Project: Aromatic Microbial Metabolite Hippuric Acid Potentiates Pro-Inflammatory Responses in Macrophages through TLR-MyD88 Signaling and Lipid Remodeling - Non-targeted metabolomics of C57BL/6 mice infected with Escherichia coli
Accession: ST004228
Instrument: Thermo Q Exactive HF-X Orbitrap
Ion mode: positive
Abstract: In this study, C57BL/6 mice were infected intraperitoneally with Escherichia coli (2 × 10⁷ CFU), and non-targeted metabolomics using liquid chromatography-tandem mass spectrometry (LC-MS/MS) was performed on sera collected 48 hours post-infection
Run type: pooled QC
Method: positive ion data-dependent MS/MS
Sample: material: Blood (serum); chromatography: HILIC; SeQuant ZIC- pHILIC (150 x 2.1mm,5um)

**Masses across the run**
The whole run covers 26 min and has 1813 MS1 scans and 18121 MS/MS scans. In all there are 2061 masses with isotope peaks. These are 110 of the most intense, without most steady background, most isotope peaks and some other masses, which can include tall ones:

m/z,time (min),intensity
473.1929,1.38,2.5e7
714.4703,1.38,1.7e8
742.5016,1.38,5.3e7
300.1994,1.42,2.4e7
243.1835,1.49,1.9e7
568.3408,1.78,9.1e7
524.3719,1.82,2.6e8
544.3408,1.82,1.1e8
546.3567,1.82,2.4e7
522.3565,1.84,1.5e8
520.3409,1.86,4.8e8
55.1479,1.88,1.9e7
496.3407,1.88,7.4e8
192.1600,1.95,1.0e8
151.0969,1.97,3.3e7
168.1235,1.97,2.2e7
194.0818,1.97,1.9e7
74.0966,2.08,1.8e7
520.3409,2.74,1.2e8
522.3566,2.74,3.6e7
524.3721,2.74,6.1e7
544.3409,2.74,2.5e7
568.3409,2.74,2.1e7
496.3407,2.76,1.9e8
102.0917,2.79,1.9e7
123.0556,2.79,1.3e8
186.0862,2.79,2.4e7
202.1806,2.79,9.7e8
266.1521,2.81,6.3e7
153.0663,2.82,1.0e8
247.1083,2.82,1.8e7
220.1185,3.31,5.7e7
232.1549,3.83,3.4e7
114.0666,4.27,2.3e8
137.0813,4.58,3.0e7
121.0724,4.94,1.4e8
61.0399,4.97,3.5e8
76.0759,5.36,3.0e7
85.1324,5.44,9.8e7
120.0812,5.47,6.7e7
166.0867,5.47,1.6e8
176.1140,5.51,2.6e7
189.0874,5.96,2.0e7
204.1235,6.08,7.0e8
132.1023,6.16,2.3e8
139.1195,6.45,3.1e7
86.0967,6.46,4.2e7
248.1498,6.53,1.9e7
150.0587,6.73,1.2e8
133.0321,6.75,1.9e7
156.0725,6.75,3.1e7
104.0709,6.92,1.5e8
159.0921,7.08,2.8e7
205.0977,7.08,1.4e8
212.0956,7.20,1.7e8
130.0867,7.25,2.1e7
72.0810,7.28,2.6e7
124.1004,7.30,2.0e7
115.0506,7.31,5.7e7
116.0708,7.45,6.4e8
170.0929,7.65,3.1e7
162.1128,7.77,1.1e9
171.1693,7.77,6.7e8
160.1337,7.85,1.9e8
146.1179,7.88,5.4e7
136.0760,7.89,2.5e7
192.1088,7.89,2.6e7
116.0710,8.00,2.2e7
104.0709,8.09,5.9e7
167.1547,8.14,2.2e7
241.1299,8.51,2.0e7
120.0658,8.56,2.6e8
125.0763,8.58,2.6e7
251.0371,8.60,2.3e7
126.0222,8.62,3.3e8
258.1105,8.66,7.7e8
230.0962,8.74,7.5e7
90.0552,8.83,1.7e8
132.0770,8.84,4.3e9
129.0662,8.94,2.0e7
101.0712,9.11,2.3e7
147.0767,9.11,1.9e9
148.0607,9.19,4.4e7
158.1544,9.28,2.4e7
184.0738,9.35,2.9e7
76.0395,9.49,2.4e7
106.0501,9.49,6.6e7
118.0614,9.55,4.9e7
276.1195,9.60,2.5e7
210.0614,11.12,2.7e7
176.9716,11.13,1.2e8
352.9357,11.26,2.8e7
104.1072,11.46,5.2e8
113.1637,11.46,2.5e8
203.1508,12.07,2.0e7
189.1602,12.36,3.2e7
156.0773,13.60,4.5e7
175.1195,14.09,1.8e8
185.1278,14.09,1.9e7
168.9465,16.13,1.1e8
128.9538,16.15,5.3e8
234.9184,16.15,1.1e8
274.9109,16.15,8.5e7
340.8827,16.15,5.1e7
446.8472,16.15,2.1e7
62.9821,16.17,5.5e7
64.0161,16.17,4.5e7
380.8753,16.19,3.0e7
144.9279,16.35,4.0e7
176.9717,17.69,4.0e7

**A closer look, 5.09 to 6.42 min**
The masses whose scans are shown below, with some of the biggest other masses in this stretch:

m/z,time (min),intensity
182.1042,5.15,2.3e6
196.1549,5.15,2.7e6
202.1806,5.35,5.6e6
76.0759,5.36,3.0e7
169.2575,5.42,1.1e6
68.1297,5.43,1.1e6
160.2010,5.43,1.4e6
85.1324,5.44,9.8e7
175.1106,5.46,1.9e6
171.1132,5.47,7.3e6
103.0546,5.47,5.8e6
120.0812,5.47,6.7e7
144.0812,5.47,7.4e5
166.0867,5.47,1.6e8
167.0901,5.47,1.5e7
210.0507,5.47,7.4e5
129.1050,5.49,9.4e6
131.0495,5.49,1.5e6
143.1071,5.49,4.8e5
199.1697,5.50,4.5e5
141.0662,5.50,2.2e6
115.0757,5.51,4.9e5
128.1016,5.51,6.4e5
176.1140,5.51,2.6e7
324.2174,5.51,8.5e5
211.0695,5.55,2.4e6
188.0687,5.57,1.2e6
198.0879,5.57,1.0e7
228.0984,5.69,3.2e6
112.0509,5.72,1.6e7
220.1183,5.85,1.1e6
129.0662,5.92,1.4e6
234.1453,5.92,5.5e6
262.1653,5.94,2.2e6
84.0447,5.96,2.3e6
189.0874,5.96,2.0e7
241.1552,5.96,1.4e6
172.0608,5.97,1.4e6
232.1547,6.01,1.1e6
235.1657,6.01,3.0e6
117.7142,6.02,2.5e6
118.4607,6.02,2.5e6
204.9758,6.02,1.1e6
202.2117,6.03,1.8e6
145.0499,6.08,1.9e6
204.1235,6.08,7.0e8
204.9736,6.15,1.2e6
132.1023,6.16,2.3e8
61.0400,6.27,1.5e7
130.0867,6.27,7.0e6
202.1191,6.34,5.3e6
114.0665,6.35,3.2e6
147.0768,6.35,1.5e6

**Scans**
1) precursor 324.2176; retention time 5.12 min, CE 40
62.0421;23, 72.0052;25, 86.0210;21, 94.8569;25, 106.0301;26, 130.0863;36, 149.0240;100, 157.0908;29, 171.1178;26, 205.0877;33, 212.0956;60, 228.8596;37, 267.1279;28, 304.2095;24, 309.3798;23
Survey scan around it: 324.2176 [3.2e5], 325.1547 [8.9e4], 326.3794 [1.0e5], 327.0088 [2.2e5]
The ion is C18H30NO4+. Much of the strong signal is not assigned to this ion.

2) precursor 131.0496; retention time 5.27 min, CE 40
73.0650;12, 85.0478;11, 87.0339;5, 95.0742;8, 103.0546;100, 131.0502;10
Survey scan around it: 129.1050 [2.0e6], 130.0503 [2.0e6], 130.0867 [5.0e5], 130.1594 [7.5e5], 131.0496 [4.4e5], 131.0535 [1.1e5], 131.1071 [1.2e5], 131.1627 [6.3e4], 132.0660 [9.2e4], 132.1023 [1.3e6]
Ion C9H7O+, likely [M+H]+ of C9H6O; structure open.
Peak formulas, by exact mass: m/z 131.0502 precursor | m/z 103.0546 C8H7+ (loss of CO)

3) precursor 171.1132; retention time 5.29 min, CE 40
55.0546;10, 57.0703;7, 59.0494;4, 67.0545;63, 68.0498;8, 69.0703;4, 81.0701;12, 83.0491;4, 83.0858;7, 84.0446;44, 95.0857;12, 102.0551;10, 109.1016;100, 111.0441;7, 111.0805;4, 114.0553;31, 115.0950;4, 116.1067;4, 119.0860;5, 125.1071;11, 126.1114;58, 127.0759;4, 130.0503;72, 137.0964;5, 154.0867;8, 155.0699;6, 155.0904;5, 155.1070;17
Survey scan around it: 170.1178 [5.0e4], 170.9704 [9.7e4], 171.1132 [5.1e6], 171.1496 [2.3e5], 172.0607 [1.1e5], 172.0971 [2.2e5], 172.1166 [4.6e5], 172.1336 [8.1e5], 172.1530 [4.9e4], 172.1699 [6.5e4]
Ion formula probably C8H15N2O2+.

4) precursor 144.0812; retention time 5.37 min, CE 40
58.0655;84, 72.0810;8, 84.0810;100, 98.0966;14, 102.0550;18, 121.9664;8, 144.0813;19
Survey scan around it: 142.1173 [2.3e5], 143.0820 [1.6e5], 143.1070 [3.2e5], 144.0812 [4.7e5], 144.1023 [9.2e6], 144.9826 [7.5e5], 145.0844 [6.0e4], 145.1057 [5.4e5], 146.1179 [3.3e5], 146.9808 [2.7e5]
The ion is C10H10N+. This ion alone may not settle the call. The spectrum may be mixed.

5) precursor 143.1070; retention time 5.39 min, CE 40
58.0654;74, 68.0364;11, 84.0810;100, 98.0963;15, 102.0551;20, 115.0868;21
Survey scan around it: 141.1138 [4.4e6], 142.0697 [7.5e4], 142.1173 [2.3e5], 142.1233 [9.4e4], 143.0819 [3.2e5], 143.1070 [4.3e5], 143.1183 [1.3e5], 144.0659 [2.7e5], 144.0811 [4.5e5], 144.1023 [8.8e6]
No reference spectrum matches. Formula: undetermined. Low-mass fragments fit 115.0868 C5H11N2O+, 98.0963 C6H12N+, 84.0810 C5H10N+. The spectrum may be mixed.

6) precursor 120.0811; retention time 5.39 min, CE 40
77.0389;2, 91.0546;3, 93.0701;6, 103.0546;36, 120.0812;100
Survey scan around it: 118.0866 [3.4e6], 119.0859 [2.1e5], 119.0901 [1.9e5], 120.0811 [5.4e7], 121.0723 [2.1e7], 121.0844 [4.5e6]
The ion is C8H10N+.
Peak formulas, by exact mass: m/z 120.0812 precursor | m/z 103.0546 C8H7+ (loss of NH3) | m/z 93.0701 C7H9+ (loss of HCN) | m/z 91.0546 C7H7+ (loss of CH3N) | m/z 77.0389 C6H5+ (loss of C2H5N)

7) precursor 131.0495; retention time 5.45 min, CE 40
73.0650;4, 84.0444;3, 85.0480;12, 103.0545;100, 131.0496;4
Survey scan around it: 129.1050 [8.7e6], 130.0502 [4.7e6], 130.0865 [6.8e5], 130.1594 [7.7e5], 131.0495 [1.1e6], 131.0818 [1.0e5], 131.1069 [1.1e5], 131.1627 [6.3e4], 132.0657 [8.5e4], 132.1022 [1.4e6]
The ion is C9H7O+.
Peak formulas, by exact mass: m/z 131.0496 precursor | m/z 103.0545 C8H7+ (loss of CO)

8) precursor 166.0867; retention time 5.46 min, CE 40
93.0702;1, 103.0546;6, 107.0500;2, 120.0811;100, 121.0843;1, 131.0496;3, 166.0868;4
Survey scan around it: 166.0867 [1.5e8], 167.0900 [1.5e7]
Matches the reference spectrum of Phenylalanine. Formula C9H11NO2, ion [M+H]+, structure NC(Cc1ccccc1)C(=O)O. A positional isomer or stereoisomer could give the same spectrum.
Peak formulas, by exact mass: m/z 166.0868 precursor | m/z 131.0496 C9H7O+ (loss of H2O + NH3) | m/z 120.0811 C8H10N+ (loss of CH2O2) | m/z 107.0500 C7H7O+ (loss of C2H5NO) | m/z 103.0546 C8H7+ (loss of CH5NO2) | m/z 93.0702 C7H9+ (loss of C2H3NO2)

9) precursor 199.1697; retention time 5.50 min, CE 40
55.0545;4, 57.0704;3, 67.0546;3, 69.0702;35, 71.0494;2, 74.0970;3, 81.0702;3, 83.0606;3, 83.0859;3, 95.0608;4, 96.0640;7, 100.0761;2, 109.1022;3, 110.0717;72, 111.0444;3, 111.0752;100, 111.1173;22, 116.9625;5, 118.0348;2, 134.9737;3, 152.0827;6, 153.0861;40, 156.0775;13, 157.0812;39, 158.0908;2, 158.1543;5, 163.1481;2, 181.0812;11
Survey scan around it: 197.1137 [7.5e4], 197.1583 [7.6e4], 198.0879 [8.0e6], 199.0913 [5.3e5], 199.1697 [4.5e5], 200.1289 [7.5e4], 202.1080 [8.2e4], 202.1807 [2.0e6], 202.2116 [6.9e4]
Ion formula probably C12H23O2+. The call may need more than this one scan. Much of the strong signal is not assigned to this ion. The spectrum may be mixed.

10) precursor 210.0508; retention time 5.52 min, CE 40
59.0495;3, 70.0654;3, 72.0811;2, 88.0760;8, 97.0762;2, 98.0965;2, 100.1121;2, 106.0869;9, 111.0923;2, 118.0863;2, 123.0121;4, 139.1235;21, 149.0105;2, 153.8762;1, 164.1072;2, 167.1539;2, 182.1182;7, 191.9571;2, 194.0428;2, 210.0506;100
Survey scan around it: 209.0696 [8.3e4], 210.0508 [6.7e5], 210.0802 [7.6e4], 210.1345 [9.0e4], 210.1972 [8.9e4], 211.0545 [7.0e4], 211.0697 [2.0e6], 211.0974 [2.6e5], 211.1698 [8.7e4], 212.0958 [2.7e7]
Comes out with scan 8, and together they fit one molecule, C9H11NO2, as [M+H]+ there and [M+2Na-H]+ here. From this scan alone: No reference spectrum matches. Formula: undetermined. Low-mass fragments fit 118.0863 C5H12NO2+, 59.0495 C3H7O+.

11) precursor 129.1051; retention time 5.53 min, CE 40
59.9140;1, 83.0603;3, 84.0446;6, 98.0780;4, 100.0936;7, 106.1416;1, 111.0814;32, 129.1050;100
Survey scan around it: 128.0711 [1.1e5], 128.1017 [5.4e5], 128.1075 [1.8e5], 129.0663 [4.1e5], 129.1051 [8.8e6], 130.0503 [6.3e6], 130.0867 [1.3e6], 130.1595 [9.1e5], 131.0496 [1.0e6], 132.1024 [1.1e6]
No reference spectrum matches. Formula: undetermined.

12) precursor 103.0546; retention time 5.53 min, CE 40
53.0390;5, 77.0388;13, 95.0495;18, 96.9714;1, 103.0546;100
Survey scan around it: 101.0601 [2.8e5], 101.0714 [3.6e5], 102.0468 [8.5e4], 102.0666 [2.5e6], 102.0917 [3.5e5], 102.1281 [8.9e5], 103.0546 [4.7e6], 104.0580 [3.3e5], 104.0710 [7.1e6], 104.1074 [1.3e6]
Appears at about the same time as scan 6, which has this ion among its fragments, so it may be a piece formed before the scan. Going by this scan only: The ion is C8H7+.
Peak formulas, by exact mass: m/z 103.0546 precursor | m/z 77.0388 C6H5+ (loss of C2H2) | m/z 53.0390 C4H5+ (loss of C4H2)

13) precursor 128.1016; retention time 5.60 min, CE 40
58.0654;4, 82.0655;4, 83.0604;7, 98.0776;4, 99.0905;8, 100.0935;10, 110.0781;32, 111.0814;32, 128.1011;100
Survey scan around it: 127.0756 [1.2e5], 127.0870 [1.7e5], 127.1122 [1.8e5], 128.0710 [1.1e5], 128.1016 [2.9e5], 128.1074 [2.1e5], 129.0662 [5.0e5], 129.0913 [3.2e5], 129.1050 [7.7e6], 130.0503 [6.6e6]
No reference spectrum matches. Formula: undetermined. The spectrum may be mixed.

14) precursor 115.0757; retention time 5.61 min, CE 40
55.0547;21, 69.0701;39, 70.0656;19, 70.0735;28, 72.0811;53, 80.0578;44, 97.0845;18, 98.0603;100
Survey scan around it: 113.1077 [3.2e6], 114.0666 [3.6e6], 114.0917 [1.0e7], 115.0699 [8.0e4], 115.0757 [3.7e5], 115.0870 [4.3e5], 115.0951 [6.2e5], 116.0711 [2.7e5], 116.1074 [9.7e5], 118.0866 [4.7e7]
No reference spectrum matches. Formula: undetermined. Neutral losses: CH2O2 to 69.0701. Low-mass fragments fit 70.0656 C4H8N+, 69.0701 C5H9+, 55.0547 C4H7+. The spectrum may be mixed.

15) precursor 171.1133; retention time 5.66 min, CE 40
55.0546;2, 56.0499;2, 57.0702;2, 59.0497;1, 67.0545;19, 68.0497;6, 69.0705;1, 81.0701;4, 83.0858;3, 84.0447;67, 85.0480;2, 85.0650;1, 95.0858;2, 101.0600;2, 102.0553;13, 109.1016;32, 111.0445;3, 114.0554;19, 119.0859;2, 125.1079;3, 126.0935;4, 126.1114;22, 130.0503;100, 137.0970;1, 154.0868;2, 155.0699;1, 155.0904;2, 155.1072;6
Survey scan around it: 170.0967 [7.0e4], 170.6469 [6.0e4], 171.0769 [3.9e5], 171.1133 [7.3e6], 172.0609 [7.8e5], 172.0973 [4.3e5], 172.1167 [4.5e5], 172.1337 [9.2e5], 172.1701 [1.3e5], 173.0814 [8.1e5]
Ion formula probably C8H15N2O2+.

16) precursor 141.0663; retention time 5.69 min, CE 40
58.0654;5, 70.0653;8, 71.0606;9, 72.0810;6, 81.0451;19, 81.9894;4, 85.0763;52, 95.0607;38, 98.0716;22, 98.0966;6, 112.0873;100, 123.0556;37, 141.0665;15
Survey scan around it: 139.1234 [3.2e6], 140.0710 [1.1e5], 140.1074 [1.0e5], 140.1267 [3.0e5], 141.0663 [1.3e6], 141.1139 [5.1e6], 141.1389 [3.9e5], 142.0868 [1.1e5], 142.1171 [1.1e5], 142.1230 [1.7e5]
Ion C6H9N2O2+, likely [M+H]+ of C6H8N2O2; structure open. The spectrum may be mixed.
Peak formulas, by exact mass: m/z 141.0665 precursor | m/z 123.0556 C6H7N2O+ (loss of H2O) | m/z 95.0607 C5H7N2+ (loss of CH2O2) | m/z 85.0763 C4H9N2+ (loss of C2O2) | m/z 81.0451 C4H5N2+ (loss of C2H4O2) | m/z 71.0606 C3H7N2+ (loss of C3H2O2) | m/z 70.0653 C4H8N+ (loss of C2HNO2) | m/z 58.0654 C3H8N+ (loss of C3HNO2)

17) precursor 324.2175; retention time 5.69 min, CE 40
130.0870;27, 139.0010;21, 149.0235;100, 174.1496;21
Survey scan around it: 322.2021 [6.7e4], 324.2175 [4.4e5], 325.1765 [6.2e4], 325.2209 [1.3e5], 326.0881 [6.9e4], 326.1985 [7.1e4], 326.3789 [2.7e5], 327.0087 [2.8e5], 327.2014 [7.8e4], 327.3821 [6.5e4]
The ion is C18H30NO4+.
Peak formulas, by exact mass: m/z 174.1496 C9H20NO2+ | m/z 149.0235 C8H5O3+

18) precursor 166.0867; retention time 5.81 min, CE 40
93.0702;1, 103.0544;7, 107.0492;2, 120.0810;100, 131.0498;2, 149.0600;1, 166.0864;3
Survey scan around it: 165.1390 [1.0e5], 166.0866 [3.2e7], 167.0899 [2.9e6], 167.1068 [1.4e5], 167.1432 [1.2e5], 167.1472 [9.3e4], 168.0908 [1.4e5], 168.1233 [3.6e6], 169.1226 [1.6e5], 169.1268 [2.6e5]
The ion is C9H12NO2+. Likely class: Carboxylic acids and derivatives.
Peak formulas, by exact mass: m/z 166.0864 precursor | m/z 120.0810 C8H10N+ (loss of CH2O2) | m/z 103.0544 C8H7+ (loss of CH5NO2)

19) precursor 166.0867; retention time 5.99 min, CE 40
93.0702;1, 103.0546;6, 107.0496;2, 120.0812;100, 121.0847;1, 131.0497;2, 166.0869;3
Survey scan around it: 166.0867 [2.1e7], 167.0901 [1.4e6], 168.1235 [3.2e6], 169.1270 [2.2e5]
Putatively Phenylalanine (C9H11NO2, [M+H]+): C(c1ccccc1)C(N)C(=O)O.
Peak formulas, by exact mass: m/z 166.0869 precursor | m/z 131.0497 C9H7O+ (loss of H2O + NH3) | m/z 120.0812 C8H10N+ (loss of CH2O2) | m/z 107.0496 C7H7O+ (loss of C2H5NO) | m/z 103.0546 C8H7+ (loss of CH5NO2) | m/z 93.0702 C7H9+ (loss of C2H3NO2)

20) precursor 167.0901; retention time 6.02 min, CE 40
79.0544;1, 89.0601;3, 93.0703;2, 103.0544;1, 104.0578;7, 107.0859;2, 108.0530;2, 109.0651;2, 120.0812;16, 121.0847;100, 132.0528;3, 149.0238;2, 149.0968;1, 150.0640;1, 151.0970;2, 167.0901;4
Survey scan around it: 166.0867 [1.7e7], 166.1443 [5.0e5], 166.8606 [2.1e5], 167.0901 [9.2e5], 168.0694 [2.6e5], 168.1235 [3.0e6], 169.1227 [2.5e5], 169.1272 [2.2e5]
The ion is C9H12NO2+. What was isolated is the M+1 isotope of that ion.

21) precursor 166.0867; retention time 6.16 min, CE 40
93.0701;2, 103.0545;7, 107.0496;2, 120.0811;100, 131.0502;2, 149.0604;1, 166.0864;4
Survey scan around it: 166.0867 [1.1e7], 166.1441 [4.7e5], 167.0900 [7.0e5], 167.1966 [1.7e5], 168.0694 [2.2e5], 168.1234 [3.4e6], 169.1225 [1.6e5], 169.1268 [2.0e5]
The ion is C9H12NO2+. Likely class: Carboxylic acids and derivatives.
Peak formulas, by exact mass: m/z 166.0864 precursor | m/z 120.0811 C8H10N+ (loss of CH2O2) | m/z 103.0545 C8H7+ (loss of CH5NO2)

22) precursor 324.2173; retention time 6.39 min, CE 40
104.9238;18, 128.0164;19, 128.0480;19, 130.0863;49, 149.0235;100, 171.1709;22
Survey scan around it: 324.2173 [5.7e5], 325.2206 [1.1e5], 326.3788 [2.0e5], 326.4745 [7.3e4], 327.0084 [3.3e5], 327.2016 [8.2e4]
Ion formula probably C18H30NO4+.
Peak formulas, by exact mass: m/z 149.0235 C8H5O3+

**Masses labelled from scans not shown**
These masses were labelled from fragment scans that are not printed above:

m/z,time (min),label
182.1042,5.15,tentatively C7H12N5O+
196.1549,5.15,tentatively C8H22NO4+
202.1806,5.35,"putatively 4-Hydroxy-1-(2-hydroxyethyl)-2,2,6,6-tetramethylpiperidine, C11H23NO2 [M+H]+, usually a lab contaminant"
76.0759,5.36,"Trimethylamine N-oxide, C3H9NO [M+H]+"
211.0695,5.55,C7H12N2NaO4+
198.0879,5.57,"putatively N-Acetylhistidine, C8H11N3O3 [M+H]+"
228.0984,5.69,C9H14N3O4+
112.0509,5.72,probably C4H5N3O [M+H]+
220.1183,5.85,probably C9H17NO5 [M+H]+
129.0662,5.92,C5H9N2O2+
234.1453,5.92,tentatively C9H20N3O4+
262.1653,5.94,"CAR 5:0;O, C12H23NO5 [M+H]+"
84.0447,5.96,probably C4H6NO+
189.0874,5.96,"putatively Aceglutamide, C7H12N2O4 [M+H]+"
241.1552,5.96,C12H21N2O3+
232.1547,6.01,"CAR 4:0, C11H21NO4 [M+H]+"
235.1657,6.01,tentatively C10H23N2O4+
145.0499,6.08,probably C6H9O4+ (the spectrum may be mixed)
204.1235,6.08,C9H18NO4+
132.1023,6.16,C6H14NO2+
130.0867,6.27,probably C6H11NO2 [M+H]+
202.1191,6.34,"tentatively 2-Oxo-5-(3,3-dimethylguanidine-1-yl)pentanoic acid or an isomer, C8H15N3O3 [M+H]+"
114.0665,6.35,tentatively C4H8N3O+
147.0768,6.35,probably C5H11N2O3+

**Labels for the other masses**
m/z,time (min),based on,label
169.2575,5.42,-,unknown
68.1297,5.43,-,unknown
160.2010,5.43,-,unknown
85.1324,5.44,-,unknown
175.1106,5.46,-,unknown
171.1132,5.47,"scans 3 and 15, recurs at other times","tentatively C8H15N2O2+ (perhaps background, or a peak's tail)"
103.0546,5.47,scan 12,C8H7+
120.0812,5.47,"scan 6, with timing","C8H10N+, probably an in-source fragment of the molecule that gives 166.0867 (putatively Phenylalanine)"
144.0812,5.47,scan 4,probably C10H10N+ (the spectrum may be mixed)
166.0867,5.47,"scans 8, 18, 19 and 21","putatively Phenylalanine, C9H11NO2 [M+H]+"
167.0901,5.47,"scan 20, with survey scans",probably an isotope peak of 166.0867
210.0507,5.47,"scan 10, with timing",probably [M+2Na-H]+ of the molecule that gives 166.0867 (putatively Phenylalanine)
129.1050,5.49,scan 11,unknown
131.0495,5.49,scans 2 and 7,probably C9H6O [M+H]+
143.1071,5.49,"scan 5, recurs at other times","unknown (perhaps background, or a peak's tail)"
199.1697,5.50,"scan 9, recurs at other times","tentatively C12H23O2+ (the spectrum may be mixed) (perhaps background, or a peak's tail)"
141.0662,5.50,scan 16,probably C6H8N2O2 [M+H]+ (the spectrum may be mixed)
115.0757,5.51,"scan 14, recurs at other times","unknown (perhaps background, or a peak's tail)"
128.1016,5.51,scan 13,unknown
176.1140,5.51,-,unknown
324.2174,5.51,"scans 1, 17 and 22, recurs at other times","probably C18H30NO4+ (the spectrum may be mixed) (perhaps background, or a peak's tail)"
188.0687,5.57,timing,probably [M+Na]+ of the molecule that gives 166.0867 (putatively Phenylalanine)
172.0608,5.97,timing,probably [M+H-NH3]+ of the molecule that gives 189.0874 (putatively Aceglutamide)
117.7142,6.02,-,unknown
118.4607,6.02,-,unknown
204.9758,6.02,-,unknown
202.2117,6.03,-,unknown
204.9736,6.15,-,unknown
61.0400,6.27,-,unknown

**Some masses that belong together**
- At 5.47 min, 4 masses probably come from one molecule, putatively Phenylalanine (C9H11NO2): 166.0867 [M+H]+, 188.0687 [M+Na]+, 210.0507 [M+2Na-H]+ and 120.0812 fragment.
- At 5.96 min, 2 masses probably come from one molecule, putatively Aceglutamide (C7H12N2O4): 189.0874 [M+H]+ and 172.0608 [M+H-NH3]+.